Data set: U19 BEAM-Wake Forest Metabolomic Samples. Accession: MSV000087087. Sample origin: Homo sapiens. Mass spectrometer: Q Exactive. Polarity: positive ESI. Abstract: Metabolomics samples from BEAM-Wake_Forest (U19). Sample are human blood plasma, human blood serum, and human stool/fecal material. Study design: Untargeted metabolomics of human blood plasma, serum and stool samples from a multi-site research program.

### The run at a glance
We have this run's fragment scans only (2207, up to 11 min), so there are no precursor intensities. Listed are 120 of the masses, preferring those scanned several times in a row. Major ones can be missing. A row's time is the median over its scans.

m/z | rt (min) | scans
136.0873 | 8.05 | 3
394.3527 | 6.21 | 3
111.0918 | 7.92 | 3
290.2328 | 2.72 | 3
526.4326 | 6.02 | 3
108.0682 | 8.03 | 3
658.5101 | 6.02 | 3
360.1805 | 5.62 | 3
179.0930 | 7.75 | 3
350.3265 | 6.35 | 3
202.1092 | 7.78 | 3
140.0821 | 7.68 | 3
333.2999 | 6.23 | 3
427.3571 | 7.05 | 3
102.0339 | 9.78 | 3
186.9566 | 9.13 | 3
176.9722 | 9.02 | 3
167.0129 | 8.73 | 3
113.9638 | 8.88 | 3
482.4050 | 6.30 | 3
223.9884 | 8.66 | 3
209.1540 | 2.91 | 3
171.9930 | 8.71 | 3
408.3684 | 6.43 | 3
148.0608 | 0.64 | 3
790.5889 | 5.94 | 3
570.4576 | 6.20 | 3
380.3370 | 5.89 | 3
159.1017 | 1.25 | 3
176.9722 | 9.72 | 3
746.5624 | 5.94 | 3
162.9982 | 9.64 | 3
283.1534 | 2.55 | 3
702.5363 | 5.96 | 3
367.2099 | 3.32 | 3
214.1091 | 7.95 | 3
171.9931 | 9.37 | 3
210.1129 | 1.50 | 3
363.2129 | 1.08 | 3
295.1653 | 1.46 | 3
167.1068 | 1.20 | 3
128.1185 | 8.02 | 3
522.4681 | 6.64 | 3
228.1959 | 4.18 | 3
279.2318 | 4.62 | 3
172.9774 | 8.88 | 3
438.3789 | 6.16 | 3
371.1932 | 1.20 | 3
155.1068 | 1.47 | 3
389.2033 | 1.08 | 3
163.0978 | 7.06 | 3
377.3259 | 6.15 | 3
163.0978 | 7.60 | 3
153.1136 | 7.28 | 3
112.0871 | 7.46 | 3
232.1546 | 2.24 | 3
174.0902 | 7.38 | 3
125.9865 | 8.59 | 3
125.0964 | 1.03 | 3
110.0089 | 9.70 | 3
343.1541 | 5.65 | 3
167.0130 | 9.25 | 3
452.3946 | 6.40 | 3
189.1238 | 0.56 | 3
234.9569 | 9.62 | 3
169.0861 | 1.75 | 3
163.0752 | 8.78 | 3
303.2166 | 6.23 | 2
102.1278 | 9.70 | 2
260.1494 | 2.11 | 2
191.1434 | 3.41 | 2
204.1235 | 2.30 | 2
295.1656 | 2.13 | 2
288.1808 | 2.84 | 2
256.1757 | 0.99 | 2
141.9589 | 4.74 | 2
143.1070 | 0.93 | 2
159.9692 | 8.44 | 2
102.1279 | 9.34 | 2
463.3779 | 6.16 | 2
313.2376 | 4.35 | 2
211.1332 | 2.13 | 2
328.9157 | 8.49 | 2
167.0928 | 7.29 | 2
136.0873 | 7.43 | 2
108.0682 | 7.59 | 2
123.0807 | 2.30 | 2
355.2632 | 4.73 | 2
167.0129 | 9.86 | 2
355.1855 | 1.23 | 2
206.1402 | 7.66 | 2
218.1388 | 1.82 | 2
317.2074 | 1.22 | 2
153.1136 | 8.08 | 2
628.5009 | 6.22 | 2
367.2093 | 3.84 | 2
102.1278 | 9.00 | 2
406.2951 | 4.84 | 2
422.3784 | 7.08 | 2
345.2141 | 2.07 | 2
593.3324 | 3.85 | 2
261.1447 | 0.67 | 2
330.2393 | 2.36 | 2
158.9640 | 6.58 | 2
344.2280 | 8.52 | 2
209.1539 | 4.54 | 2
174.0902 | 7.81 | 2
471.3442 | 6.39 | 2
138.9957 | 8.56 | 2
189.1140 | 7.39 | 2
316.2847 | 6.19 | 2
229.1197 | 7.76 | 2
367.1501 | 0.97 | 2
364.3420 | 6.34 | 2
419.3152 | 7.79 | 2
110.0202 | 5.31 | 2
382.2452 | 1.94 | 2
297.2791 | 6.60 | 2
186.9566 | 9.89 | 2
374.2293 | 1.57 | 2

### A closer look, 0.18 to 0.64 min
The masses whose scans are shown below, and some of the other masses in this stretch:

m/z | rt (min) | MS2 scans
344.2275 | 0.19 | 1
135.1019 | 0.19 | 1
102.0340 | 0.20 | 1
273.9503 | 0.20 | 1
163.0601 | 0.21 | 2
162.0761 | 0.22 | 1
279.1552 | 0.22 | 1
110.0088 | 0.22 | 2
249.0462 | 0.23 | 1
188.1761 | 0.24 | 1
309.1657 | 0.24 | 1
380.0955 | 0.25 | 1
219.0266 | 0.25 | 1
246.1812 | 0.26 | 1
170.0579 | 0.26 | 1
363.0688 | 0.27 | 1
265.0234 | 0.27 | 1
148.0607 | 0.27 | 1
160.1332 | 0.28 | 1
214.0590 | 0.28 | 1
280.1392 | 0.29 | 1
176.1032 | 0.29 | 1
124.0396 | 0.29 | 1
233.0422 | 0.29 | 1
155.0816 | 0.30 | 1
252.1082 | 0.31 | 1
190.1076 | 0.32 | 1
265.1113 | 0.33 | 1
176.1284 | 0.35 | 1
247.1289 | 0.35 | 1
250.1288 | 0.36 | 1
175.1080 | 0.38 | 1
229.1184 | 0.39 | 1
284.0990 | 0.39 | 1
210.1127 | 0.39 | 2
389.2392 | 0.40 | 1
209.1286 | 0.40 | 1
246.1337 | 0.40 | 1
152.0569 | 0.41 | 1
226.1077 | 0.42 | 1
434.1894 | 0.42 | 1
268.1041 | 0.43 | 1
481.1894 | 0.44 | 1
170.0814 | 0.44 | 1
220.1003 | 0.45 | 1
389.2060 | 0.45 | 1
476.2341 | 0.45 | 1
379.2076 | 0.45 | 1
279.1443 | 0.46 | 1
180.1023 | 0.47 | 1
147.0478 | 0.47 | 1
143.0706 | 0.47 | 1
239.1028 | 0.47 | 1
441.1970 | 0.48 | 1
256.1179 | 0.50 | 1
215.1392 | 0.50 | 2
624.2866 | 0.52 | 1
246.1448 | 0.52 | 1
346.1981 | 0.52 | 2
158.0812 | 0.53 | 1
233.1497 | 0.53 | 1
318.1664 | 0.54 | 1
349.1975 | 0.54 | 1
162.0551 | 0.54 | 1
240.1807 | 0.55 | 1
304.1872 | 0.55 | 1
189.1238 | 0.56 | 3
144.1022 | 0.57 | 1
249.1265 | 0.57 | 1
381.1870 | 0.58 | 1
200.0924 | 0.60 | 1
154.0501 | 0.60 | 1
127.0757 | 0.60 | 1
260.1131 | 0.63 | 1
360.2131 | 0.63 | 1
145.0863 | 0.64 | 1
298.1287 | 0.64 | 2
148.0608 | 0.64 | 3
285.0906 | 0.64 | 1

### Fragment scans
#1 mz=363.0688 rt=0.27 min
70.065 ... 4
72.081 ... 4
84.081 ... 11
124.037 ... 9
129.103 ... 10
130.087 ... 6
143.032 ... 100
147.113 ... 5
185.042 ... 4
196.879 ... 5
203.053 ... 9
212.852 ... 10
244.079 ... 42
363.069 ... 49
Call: By mass alone: 130.087 C6H12NO2+, 129.103 C6H13N2O+, 84.081 C5H10N+.

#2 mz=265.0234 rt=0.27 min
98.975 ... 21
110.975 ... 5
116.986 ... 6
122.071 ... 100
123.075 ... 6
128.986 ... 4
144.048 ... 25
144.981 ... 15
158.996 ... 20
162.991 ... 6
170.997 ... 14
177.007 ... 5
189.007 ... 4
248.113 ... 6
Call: Reads as calcium adduct ion (CaC7H13O8+). This scan alone may not settle the call. Confidence 0.88.

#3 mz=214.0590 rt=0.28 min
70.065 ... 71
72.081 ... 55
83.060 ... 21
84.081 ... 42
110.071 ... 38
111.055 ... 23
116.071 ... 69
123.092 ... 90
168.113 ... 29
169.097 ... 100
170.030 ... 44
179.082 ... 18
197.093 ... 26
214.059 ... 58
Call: Best ion formula, uncertain: C6H13KN3O3+.

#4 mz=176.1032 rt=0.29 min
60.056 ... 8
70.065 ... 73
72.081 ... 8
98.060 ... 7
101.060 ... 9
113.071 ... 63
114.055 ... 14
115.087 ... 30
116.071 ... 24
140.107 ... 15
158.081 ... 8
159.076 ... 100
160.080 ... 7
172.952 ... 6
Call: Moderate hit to Citrulline, NC(=O)NCCCC(N)C(=O)O; C6H13N3O3 as [M+H]+. The formula is firmer than the structure.
Assigned peaks: 159.076 C6H11N2O3+ loss of NH3; 116.071 C5H10NO2+ loss of CH4N2O; 115.087 C5H11N2O+ loss of CH3NO2; 114.055 C5H8NO2+ loss of CH6N2O; 113.071 C5H9N2O+ loss of CH5NO2; 70.065 C4H8N+ loss of C2H6N2O3

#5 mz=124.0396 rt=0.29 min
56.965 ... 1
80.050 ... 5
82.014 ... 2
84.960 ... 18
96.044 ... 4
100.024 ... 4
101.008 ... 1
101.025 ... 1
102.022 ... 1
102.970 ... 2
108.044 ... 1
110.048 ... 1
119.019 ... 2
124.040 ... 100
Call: Composition C6H6NO2+; not identified further.

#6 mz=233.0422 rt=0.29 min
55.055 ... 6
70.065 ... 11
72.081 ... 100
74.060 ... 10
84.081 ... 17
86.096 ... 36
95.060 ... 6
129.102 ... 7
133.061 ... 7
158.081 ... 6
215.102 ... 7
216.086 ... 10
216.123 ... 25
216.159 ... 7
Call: By mass alone: 95.060 C5H7N2+, 84.081 C5H10N+, 74.060 C3H8NO+, 72.081 C4H10N+, 70.065 C4H8N+, 55.055 C4H7+. Possible markers: 84.081 (lysine or pipecolate immonium).

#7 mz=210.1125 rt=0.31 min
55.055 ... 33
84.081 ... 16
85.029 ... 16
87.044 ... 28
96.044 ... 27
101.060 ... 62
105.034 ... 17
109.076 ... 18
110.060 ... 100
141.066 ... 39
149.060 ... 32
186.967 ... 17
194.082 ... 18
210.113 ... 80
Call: Ion C11H16NO3+, likely [M+H]+ of C11H15NO3; structure open. Confidence 0.84.
Assigned peaks: 210.113 C11H16NO3+ (precursor); 194.082 C10H12NO3+ loss of CH4; 149.060 C9H9O2+ loss of C2H7NO; 110.060 C6H8NO+ loss of C5H8O2; 105.034 C7H5O+ loss of C4H11NO2; 101.060 C5H9O2+ loss of C6H7NO; 96.044 C5H6NO+ loss of C6H10O2; 87.044 C4H7O2+ loss of C7H9NO; 85.029 C4H5O2+ loss of C7H11NO; 84.081 C5H10N+ loss of C6H6O3; 55.055 C4H7+ loss of C7H9NO3

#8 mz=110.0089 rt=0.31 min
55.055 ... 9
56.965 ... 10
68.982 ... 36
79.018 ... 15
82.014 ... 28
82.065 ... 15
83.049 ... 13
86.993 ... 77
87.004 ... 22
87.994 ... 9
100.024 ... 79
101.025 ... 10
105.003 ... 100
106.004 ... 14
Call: Reads as magnesium adduct ion (MgC3H4NO2+). Confidence 0.96.

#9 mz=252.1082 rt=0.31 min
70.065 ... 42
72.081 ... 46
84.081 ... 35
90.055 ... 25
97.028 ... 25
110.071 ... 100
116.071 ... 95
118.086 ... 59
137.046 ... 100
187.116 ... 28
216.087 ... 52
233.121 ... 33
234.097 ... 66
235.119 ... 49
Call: Ion C9H18NO7+, likely [M+H]+ of C9H17NO7; structure open. Confidence 0.75.
Ranked candidates for C9H17NO7 [M+H]+: CC(NC(C=O)C(O)C(O)C(O)CO)C(=O)O 14%; CC(OC(C(N)C=O)C(O)C(O)CO)C(=O)O 6%; N-(1-Deoxy-1-fructosyl)alanine, CC(NCC1(O)OC(CO)C(O)C1O)C(=O)O 3%; not listed 77%
Assigned peaks: 234.097 C9H16NO6+ loss of H2O; 216.087 C9H14NO5+ loss of 2 H2O; 118.086 C5H12NO2+ loss of C4H6O5; 116.071 C5H10NO2+ loss of C4H8O5; 97.028 C5H5O2+; 90.055 C3H8NO2+ loss of C6H10O5; 84.081 C5H10N+ loss of C4H8O7; 72.081 C4H10N+ loss of C5H8O7; 70.065 C4H8N+ loss of C5H10O7

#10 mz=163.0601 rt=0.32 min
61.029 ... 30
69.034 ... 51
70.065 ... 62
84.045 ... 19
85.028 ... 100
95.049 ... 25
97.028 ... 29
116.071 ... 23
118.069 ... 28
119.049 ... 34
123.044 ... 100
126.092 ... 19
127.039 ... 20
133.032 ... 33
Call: Neutral losses: 2 H2O to 127.039. By mass alone: 97.028 C5H5O2+, 95.049 C6H7O+, 85.028 C4H5O2+, 84.045 C4H6NO+, 70.065 C4H8N+, 69.034 C4H5O+, 61.029 C2H5O2+. Possible markers: 84.045 (glutamate or glutamine fragment), 70.065 (proline immonium).

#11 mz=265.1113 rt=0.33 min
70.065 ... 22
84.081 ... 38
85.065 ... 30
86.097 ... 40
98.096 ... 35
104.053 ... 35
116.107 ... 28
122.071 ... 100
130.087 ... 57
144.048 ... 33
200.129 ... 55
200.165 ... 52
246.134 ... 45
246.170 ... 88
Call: Best ion formula, uncertain: C12H17N4OS+. This scan alone may not settle the call.

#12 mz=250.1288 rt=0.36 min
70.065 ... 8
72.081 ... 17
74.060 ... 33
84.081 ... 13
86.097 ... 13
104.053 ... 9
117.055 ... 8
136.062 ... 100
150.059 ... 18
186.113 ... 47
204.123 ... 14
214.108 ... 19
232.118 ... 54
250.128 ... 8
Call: Ion C10H20NO6+, likely [M+H]+ of C10H19NO6; structure open. Confidence 0.90.
Ranked candidates for C10H19NO6 [M+H]+: CC(C)C(NCC(=O)C(O)C(O)CO)C(=O)O 20%; CC(C)C(NCC1(O)OCC(O)C1O)C(=O)O (in silico) 6%; not listed 74%
Assigned peaks: 250.128 C10H20NO6+ (precursor); 232.118 C10H18NO5+ loss of H2O; 214.108 C10H16NO4+ loss of 2 H2O; 204.123 C9H18NO4+ loss of CH2O2; 186.113 C9H16NO3+ loss of CH2O2 + H2O; 117.055 C5H9O3+ loss of C5H11NO3; 86.097 C5H12N+ loss of C5H8O6; 84.081 C5H10N+ loss of C5H10O6; 74.060 C3H8NO+ loss of C7H12O5; 72.081 C4H10N+ loss of C6H10O6; 70.065 C4H8N+ loss of C6H12O6

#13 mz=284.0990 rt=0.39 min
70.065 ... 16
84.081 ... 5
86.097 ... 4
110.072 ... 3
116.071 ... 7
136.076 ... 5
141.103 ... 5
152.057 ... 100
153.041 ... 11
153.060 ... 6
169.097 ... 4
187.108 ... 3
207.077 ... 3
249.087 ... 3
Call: [M+H]+ of C10H13N5O5; best candidate, uncertain: Guanosine, Nc1nc2c(ncn2C2OC(CO)C(O)C2O)c(=O)[nH]1. Confidence 0.65. Likely class: Purine nucleosides.
Ranked candidates for C10H13N5O5 [M+H]+: Guanosine, Nc1nc2c(ncn2C2OC(CO)C(O)C2O)c(=O)[nH]1 65%; not listed 35%
Assigned peaks: 169.097 C8H13N2O2+ loss of C2HN3O3; 153.041 C5H5N4O2+ loss of C5H9NO3; 152.057 C5H6N5O+ loss of C5H8O4; 141.103 C7H13N2O+ loss of C3HN3O4; 136.076 C8H10NO+ loss of C2H4N4O4; 116.071 C5H10NO2+ loss of C5H4N4O3; 84.081 C5H10N+; 70.065 C4H8N+

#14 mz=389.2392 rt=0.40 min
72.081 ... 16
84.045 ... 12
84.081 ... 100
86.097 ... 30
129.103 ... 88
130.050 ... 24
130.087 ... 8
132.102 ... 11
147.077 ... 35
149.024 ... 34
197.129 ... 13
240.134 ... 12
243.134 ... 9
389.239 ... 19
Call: Tentatively glutamylleucyllysine, CC(C)CC(NC(=O)C(N)CCC(=O)O)C(=O)NC(CCCCN)C(=O)O or a related isomer (C17H32N4O6, [M+H]+). Confidence 0.52.
Ranked candidates for C17H32N4O6 [M+H]+: glutamylleucyllysine, CC(C)CC(NC(=O)C(N)CCC(=O)O)C(=O)NC(CCCCN)C(=O)O 21%; leucylglutamyllysine, CC(C)CC(N)C(=O)NC(CCC(=O)O)C(=O)NC(CCCCN)C(=O)O 9%; glutamylisoleucyllysine, CCC(C)C(NC(=O)C(N)CCC(=O)O)C(=O)NC(CCCCN)C(=O)O 6%; IEK, CCC(C)C(N)C(=O)NC(CCC(=O)O)C(=O)NC(CCCCN)C(=O)O 4%; not listed 60%
Assigned peaks: 389.239 C17H33N4O6+ (precursor); 243.134 C11H19N2O4+ loss of C6H14N2O2; 240.134 C11H18N3O3+ loss of C6H15NO3; 197.129 C10H17N2O2+ loss of C7H16N2O4; 149.024 C8H5O3+; 147.077 C5H11N2O3+; 132.102 C6H14NO2+; 130.087 C6H12NO2+; 130.050 C5H8NO3+; 129.103 C6H13N2O+; 86.097 C5H12N+; 84.081 C5H10N+; 84.045 C4H6NO+; 72.081 C4H10N+

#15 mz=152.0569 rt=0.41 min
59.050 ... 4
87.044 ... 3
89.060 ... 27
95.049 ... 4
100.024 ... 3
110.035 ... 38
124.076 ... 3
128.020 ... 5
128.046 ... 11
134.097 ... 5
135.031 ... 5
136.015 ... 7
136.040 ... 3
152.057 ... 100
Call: Composition C5H6N5O+; not identified further.

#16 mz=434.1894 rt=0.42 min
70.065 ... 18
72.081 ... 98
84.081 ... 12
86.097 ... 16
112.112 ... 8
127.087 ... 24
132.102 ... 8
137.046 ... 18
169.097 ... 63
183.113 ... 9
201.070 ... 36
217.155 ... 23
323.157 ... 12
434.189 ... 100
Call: Ion C17H32N5O4S2+, likely [M+H]+ of C17H31N5O4S2; structure open. This scan alone may not settle the call. Confidence 0.81.
Assigned peaks: 434.189 C17H32N5O4S2+ (precursor); 323.157 C12H27N4O2S2+ loss of C5H5NO2; 217.155 C10H21N2O3+; 183.113 C9H15N2O2+; 169.097 C8H13N2O2+; 132.102 C6H14NO2+; 127.087 C6H11N2O+; 112.112 C7H14N+; 86.097 C5H12N+; 84.081 C5H10N+; 72.081 C4H10N+; 70.065 C4H8N+

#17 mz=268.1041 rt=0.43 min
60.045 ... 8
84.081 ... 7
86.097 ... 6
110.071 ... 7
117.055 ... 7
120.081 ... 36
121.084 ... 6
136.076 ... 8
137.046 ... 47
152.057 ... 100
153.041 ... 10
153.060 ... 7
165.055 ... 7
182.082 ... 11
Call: Ion C10H14N5O4+, likely [M+H]+ of C10H13N5O4; structure open. Confidence 0.97.
Ranked candidates for C10H13N5O4 [M+H]+: 2'-Deoxyguanosine, N=c1nc(O)c2ncn(C3CC(O)C(CO)O3)c2[nH]1 35%; not listed 65%
Assigned peaks: 153.041 C5H5N4O2+ loss of C5H9NO2; 152.057 C5H6N5O+ loss of C5H8O3; 137.046 C5H5N4O+ loss of C5H9NO3; 136.076 C8H10NO+ loss of C2H4N4O3; 120.081 C8H10N+ loss of C2H4N4O4; 117.055 C5H9O3+ loss of C5H5N5O; 110.071 C5H8N3+ loss of C5H6N2O4; 84.081 C5H10N+ loss of C5H4N4O4; 60.045 C2H6NO+

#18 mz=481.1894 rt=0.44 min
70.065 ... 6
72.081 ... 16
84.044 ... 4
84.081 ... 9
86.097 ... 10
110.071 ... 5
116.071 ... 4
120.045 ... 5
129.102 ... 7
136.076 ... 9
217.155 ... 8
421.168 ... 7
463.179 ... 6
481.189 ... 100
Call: Neutral losses: H2O to 463.179, C2H4O2 to 421.168. By mass alone: 136.076 C8H10NO+, 129.102 C6H13N2O+, 116.071 C5H10NO2+, 110.071 C5H8N3+, 86.097 C5H12N+, 84.081 C5H10N+, 84.044 C4H6NO+, 72.081 C4H10N+, 70.065 C4H8N+. Possible markers: 136.076 (tyrosine immonium), 110.071 (histidine immonium), 86.097 (leucine or isoleucine immonium). Tentative formulas, best first: C16H29N6O11+ 0.13.

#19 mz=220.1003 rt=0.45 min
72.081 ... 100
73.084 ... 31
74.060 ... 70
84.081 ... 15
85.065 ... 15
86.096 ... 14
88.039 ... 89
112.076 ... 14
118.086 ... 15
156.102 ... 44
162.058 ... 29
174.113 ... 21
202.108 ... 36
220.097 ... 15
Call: Best ion formula, uncertain: C9H18NO3S+. This spectrum alone may not be enough to confirm it. Confidence 0.84.
Assigned peaks: 174.113 C8H16NO3+ loss of CH2S; 162.058 C6H12NO2S+ loss of C3H6O; 156.102 C8H14NO2+ loss of CH4OS; 118.086 C5H12NO2+ loss of C4H6OS; 112.076 C6H10NO+ loss of C3H8O2S; 88.039 C3H6NO2+ loss of C6H12OS; 86.096 C5H12N+ loss of C4H6O3S; 85.065 C5H9O+ loss of C4H9NO2S; 84.081 C5H10N+ loss of C4H8O3S; 74.060 C3H8NO+ loss of C6H10O2S; 72.081 C4H10N+ loss of C5H8O3S

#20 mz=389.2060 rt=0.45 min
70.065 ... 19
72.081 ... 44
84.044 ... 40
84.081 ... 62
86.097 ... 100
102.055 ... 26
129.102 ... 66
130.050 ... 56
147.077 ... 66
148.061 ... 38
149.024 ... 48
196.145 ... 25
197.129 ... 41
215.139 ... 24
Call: By mass alone: 148.061 C5H10NO4+, 147.077 C5H11N2O3+, 130.050 C5H8NO3+, 129.102 C6H13N2O+, 102.055 C4H8NO2+, 86.097 C5H12N+, 84.081 C5H10N+, 84.044 C4H6NO+, 72.081 C4H10N+, 70.065 C4H8N+. Possible markers: 86.097 (leucine or isoleucine immonium), 84.081 (lysine or pipecolate immonium), 84.044 (glutamate or glutamine fragment). Tentative formulas, best first: C21H29N2O5+ 0.45.

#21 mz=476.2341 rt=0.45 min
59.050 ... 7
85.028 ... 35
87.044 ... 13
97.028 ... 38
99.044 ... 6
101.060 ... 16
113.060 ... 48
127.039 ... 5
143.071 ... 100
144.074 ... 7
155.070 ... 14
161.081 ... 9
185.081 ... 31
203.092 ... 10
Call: Ion C18H38NO13+, likely [M+NH4]+ of C18H34O13; structure open. Confidence 0.88.
Assigned peaks: 203.092 C9H15O5+; 185.081 C9H13O4+; 161.081 C7H13O4+; 155.070 C8H11O3+; 143.071 C7H11O3+; 127.039 C6H7O3+; 113.060 C6H9O2+; 101.060 C5H9O2+; 99.044 C5H7O2+; 97.028 C5H5O2+; 87.044 C4H7O2+; 85.028 C4H5O2+; 59.050 C3H7O+

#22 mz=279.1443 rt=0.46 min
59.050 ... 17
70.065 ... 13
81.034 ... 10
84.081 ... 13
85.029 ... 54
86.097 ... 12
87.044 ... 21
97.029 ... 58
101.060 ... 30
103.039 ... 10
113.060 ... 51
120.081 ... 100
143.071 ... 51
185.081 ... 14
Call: By mass alone: 143.071 C7H11O3+, 120.081 C8H10N+, 113.060 C6H9O2+, 103.039 C4H7O3+, 101.060 C5H9O2+, 87.044 C4H7O2+, 86.097 C5H12N+, 85.029 C4H5O2+, 84.081 C5H10N+, 70.065 C4H8N+, 59.050 C3H7O+. Possible markers: 120.081 (phenylalanine immonium).

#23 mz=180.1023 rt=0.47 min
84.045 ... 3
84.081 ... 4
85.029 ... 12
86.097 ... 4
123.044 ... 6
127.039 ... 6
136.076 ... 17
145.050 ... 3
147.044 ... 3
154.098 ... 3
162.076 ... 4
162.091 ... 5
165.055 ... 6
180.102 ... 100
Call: Neutral losses: H2O to 162.091. By mass alone: 136.076 C8H10NO+, 123.044 C7H7O2+, 86.097 C5H12N+, 85.029 C4H5O2+, 84.081 C5H10N+, 84.045 C4H6NO+. Possible markers: 136.076 (tyrosine immonium), 86.097 (leucine or isoleucine immonium), 84.081 (lysine or pipecolate immonium).

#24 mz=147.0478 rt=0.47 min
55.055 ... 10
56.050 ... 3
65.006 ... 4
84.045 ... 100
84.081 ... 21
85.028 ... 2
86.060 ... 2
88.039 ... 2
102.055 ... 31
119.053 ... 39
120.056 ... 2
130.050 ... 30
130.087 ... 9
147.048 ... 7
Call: Neutral losses: CO to 119.053. By mass alone: 84.045 C4H6NO+, 55.055 C4H7+. Possible markers: 84.045 (glutamate or glutamine fragment).

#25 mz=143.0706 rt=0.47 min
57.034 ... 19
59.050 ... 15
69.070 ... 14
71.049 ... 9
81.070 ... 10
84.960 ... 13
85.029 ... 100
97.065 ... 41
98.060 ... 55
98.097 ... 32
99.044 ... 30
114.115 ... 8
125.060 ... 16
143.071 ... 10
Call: Composition C7H11O3+; not identified further. Confidence 0.99.
Ranked candidates for C7H10O3 [M+H]+: 5-(2-oxopropyl)oxolan-2-one, CC(=O)CC1CCC(=O)O1 11%; not listed 89%
Assigned peaks: 143.071 C7H11O3+ (precursor); 125.060 C7H9O2+ loss of H2O; 99.044 C5H7O2+ loss of C2H4O; 97.065 C6H9O+ loss of CH2O2; 85.029 C4H5O2+ loss of C3H6O; 81.070 C6H9+ loss of CH2O3; 71.049 C4H7O+ loss of C3H4O2; 69.070 C5H9+ loss of C2H2O3; 59.050 C3H7O+ loss of C4H4O2; 57.034 C3H5O+ loss of C4H6O2

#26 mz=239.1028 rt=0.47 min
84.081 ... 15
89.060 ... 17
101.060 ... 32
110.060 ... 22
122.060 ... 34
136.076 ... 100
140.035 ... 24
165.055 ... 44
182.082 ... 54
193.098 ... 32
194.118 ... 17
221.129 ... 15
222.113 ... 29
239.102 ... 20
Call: [M+H]+ of C11H14N2O4; probably Gly-Tyr, NCC(=O)NC(Cc1ccc(O)cc1)C(=O)O or a near isomer. Confidence 0.83. Likely class: Carboxylic acids and derivatives.
Ranked candidates for C11H14N2O4 [M+H]+: Gly-Tyr, NCC(=O)NC(Cc1ccc(O)cc1)C(=O)O 48%; not listed 52%
Assigned peaks: 239.102 C11H15N2O4+ (precursor); 193.098 C10H13N2O2+ loss of CH2O2; 182.082 C9H12NO3+ loss of C2H3NO; 165.055 C9H9O3+ loss of C2H6N2O; 140.035 C6H6NO3+ loss of C5H9NO; 136.076 C8H10NO+ loss of C3H5NO3; 122.060 C7H8NO+ loss of C4H7NO3; 110.060 C6H8NO+ loss of C5H7NO3; 101.060 C5H9O2+ loss of C6H6N2O2; 89.060 C4H9O2+ loss of C7H6N2O2; 84.081 C5H10N+ loss of C6H5NO4

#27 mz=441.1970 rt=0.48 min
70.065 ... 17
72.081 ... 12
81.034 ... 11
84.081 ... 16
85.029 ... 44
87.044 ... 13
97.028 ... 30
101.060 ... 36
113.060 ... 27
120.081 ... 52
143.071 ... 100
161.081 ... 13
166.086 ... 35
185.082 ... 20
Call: By mass alone: 143.071 C7H11O3+, 120.081 C8H10N+, 113.060 C6H9O2+, 101.060 C5H9O2+, 97.028 C5H5O2+, 87.044 C4H7O2+, 85.029 C4H5O2+, 84.081 C5H10N+, 81.034 C5H5O+, 72.081 C4H10N+, 70.065 C4H8N+. Possible markers: 120.081 (phenylalanine immonium), 84.081 (lysine or pipecolate immonium), 70.065 (proline immonium).

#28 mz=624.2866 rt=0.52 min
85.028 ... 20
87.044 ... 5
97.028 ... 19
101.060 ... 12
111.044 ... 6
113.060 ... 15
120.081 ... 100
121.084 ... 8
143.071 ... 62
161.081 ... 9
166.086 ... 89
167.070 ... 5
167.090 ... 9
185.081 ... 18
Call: By mass alone: 143.071 C7H11O3+, 120.081 C8H10N+, 113.060 C6H9O2+, 111.044 C6H7O2+, 101.060 C5H9O2+, 97.028 C5H5O2+, 87.044 C4H7O2+, 85.028 C4H5O2+. Possible markers: 120.081 (phenylalanine immonium).

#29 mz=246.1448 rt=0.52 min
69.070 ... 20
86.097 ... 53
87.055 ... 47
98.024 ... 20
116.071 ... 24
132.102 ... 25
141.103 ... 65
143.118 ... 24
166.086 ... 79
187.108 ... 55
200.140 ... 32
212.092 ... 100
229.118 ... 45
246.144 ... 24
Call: Ion C10H20N3O4+, likely [M+H]+ of C10H19N3O4; structure open. Confidence 0.99.
Ranked candidates for C10H19N3O4 [M+H]+: Asparaginyl-Isoleucine, CCC(C)C(NC(=O)C(N)CC(N)=O)C(=O)O 11%; Asn-Leu, CC(C)CC(NC(=O)C(N)CC(N)=O)C(=O)O 5%; not listed 84%
Assigned peaks: 246.144 C10H20N3O4+ (precursor); 229.118 C10H17N2O4+ loss of NH3; 200.140 C9H18N3O2+ loss of CH2O2; 187.108 C8H15N2O3+ loss of C2H5NO; 166.086 C9H12NO2+; 143.118 C7H15N2O+ loss of C3H5NO3; 141.103 C7H13N2O+ loss of C3H7NO3; 132.102 C6H14NO2+ loss of C4H6N2O2; 116.071 C5H10NO2+ loss of C5H10N2O2; 98.024 C4H4NO2+ loss of C6H16N2O2; 87.055 C3H7N2O+ loss of C7H13NO3; 86.097 C5H12N+ loss of C5H8N2O4; 69.070 C5H9+ loss of C5H11N3O4

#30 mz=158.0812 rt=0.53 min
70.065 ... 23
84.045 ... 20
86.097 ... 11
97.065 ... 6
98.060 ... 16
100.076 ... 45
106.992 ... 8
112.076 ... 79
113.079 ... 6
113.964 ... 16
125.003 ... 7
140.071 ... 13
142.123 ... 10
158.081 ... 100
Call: Ion C7H12NO3+, likely [M+H]+ of C7H11NO3; structure open. Confidence 0.84.
Ranked candidates for C7H11NO3 [M+H]+: 1-ethyl-5-oxopyrrolidine-2-carboxylic acid, CCN1C(=O)CCC1C(=O)O 16%; N-acetylproline, CC(=O)N1CCCC1C(=O)O 3%; not listed 81%
Assigned peaks: 158.081 C7H12NO3+ (precursor); 140.071 C7H10NO2+ loss of H2O; 112.076 C6H10NO+ loss of CH2O2; 100.076 C5H10NO+ loss of C2H2O2; 98.060 C5H8NO+ loss of C2H4O2; 97.065 C6H9O+ loss of CH3NO2; 86.097 C5H12N+ loss of C2O3; 84.045 C4H6NO+ loss of C3H6O2; 70.065 C4H8N+ loss of C3H4O3

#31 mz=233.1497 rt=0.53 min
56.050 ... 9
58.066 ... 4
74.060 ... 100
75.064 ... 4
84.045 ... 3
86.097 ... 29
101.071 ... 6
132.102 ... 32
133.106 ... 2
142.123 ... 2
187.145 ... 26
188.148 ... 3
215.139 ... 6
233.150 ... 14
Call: Ion C10H21N2O4+, likely [M+H]+ of C10H20N2O4; structure open. Confidence 0.99.
Assigned peaks: 233.150 C10H21N2O4+ (precursor); 215.139 C10H19N2O3+ loss of H2O; 187.145 C9H19N2O2+ loss of CH2O2; 132.102 C6H14NO2+ loss of C4H7NO2; 101.071 C4H9N2O+ loss of C6H12O3; 86.097 C5H12N+ loss of C5H9NO4; 74.060 C3H8NO+ loss of C7H13NO3; 56.050 C3H6N+ loss of C7H15NO4

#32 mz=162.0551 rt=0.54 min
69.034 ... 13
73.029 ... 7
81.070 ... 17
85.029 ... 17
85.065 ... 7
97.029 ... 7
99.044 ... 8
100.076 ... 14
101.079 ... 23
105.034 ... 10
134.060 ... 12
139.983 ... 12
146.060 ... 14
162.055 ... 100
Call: Best ion formula, uncertain: C9H8NO2+.

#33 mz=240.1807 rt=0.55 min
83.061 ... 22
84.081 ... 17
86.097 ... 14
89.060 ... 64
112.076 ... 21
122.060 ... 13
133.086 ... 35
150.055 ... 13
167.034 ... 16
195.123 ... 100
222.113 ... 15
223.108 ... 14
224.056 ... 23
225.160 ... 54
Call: Composition C10H26NO5+; not identified further. This scan alone may not settle the call.

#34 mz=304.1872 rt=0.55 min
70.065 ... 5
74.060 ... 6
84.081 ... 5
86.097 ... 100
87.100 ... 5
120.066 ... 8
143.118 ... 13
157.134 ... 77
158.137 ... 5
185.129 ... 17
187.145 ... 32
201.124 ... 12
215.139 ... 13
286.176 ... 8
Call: Ion C13H26N3O5+, likely [M+H]+ of C13H25N3O5; structure open. Confidence 0.99.
Ranked candidates for C13H25N3O5 [M+H]+: Ile-Ala-Thr, CCC(C)C(N)C(=O)NC(C)C(=O)NC(C(=O)O)C(C)O 24%; Leu-Ala-Thr, CC(C)CC(N)C(=O)NC(C)C(=O)NC(C(=O)O)C(C)O 6%; not listed 70%
Assigned peaks: 286.176 C13H24N3O4+ loss of H2O; 215.139 C10H19N2O3+ loss of C3H7NO2; 201.124 C9H17N2O3+ loss of C4H9NO2; 187.145 C9H19N2O2+ loss of C4H7NO3; 185.129 C9H17N2O2+ loss of C4H9NO3; 157.134 C8H17N2O+ loss of C5H9NO4; 143.118 C7H15N2O+ loss of C6H11NO4; 120.066 C4H10NO3+ loss of C9H16N2O2; 86.097 C5H12N+; 84.081 C5H10N+; 74.060 C3H8NO+; 70.065 C4H8N+

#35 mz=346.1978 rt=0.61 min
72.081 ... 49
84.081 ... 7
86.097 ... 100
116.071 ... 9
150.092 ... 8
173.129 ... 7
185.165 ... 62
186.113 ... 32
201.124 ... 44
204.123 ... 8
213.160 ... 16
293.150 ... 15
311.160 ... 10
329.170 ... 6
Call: Ion C15H28N3O6+, likely [M+H]+ of C15H27N3O6; structure open. Confidence 0.95.
Ranked candidates for C15H27N3O6 [M+H]+: Val-Leu-Asp, CC(C)CC(NC(=O)C(N)C(C)C)C(=O)NC(CC(=O)O)C(=O)O 11%; Val-Ile-Asp, CCC(C)C(NC(=O)C(N)C(C)C)C(=O)NC(CC(=O)O)C(=O)O 5%; Leu-Val-Asp, CC(C)CC(N)C(=O)NC(C(=O)NC(CC(=O)O)C(=O)O)C(C)C 3%; not listed 81%
Assigned peaks: 311.160 C15H23N2O5+ loss of H2O + NH3; 293.150 C15H21N2O4+ loss of 2 H2O + NH3; 213.160 C11H21N2O2+ loss of C4H7NO4; 204.123 C9H18NO4+ loss of C6H10N2O2; 201.124 C9H17N2O3+ loss of C6H11NO3; 186.113 C9H16NO3+ loss of C6H12N2O3; 185.165 C10H21N2O+ loss of C5H7NO5; 173.129 C8H17N2O2+ loss of C7H11NO4; 150.092 C9H12NO+ loss of C6H16N2O5; 116.071 C5H10NO2+; 86.097 C5H12N+; 84.081 C5H10N+; 72.081 C4H10N+

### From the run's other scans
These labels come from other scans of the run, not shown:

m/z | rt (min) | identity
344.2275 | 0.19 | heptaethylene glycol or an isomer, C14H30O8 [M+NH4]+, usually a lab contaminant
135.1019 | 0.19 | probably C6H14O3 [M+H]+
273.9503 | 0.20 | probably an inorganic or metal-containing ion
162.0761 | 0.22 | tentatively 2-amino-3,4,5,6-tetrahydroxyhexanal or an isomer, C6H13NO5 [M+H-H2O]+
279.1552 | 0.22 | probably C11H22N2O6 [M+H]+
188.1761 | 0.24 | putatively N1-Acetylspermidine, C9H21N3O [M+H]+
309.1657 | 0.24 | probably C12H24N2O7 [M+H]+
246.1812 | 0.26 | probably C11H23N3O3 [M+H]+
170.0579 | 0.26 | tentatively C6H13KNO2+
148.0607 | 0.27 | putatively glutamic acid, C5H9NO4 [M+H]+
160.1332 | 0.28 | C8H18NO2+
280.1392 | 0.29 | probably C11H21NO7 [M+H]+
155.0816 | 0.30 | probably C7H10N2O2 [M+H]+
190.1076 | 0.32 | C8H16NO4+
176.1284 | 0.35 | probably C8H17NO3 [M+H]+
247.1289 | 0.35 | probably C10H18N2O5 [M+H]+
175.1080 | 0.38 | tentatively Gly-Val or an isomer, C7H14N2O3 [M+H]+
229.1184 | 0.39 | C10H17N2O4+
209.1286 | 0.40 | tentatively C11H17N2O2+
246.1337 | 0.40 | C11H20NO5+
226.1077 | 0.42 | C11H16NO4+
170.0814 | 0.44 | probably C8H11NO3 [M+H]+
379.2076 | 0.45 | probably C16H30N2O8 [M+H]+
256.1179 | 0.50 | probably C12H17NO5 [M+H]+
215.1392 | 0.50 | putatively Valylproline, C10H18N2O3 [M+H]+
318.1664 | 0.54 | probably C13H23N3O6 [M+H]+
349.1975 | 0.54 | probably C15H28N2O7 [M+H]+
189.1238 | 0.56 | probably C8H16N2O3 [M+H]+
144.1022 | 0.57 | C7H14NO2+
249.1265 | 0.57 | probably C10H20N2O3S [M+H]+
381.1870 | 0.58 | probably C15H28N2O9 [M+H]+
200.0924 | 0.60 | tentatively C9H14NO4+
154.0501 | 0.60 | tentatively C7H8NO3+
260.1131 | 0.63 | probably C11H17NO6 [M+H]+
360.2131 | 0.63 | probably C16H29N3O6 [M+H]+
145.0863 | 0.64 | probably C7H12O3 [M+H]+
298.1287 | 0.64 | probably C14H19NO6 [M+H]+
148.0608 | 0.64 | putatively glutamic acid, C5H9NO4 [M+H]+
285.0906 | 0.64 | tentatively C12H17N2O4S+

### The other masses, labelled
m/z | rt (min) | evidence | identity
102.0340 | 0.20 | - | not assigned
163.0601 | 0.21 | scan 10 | not assigned
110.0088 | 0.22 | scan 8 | probably a magnesium adduct ion
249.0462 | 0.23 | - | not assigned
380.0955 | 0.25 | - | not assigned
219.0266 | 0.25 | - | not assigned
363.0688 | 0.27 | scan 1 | not assigned
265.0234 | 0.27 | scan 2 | probably a calcium adduct ion
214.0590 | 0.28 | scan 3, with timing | probably [M+K]+ of the molecule that gives 176.1032 (tentatively Citrulline or an isomer)
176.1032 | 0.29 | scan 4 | tentatively Citrulline or an isomer, C6H13N3O3 [M+H]+
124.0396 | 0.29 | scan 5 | probably C6H6NO2+
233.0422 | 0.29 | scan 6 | not assigned
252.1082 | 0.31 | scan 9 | probably C9H17NO7 [M+H]+
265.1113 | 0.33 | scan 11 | tentatively C12H17N4OS+
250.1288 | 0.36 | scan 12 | probably C10H19NO6 [M+H]+
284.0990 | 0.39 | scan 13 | tentatively Guanosine, C10H13N5O5 [M+H]+
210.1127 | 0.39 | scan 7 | probably C11H15NO3 [M+H]+
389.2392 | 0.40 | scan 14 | tentatively glutamylleucyllysine or an isomer, C17H32N4O6 [M+H]+
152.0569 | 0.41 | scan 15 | probably C5H6N5O+
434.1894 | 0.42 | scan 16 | probably C17H31N5O4S2 [M+H]+
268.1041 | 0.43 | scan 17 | probably C10H13N5O4 [M+H]+
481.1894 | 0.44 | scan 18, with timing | probably [M+Na]+ of the molecule that gives 476.2341 (C18H34O13)
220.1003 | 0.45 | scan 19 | tentatively C9H18NO3S+
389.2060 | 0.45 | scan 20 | not assigned
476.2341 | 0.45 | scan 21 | probably C18H34O13 [M+NH4]+
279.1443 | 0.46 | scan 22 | not assigned
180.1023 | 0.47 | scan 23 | not assigned
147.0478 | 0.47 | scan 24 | not assigned
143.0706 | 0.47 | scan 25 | C7H11O3+
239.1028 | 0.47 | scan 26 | likely Gly-Tyr or an isomer, C11H14N2O4 [M+H]+
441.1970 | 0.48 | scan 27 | not assigned
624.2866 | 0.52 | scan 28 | not assigned
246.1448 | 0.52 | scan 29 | probably C10H19N3O4 [M+H]+
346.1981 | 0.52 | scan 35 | probably C15H27N3O6 [M+H]+
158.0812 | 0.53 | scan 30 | probably C7H11NO3 [M+H]+
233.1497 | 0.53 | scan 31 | probably C10H20N2O4 [M+H]+
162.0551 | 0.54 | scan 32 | tentatively C9H8NO2+
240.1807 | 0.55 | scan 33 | probably C10H26NO5+
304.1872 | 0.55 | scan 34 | probably C13H25N3O5 [M+H]+
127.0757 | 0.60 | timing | probably [M+H-H2O]+ of the molecule that gives 145.0863 (C7H12O3)

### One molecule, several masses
- At 0.29 min, 2 masses probably come from one molecule, tentatively Citrulline or an isomer (C6H13N3O3): 176.1032 [M+H]+ and 214.0590 [M+K]+.
- At 0.45 min, 2 masses probably come from one molecule, C18H34O13: 476.2341 [M+NH4]+ and 481.1894 [M+Na]+.
- At 0.64 min, 2 masses probably come from one molecule, C7H12O3: 145.0863 [M+H]+ and 127.0757 [M+H-H2O]+.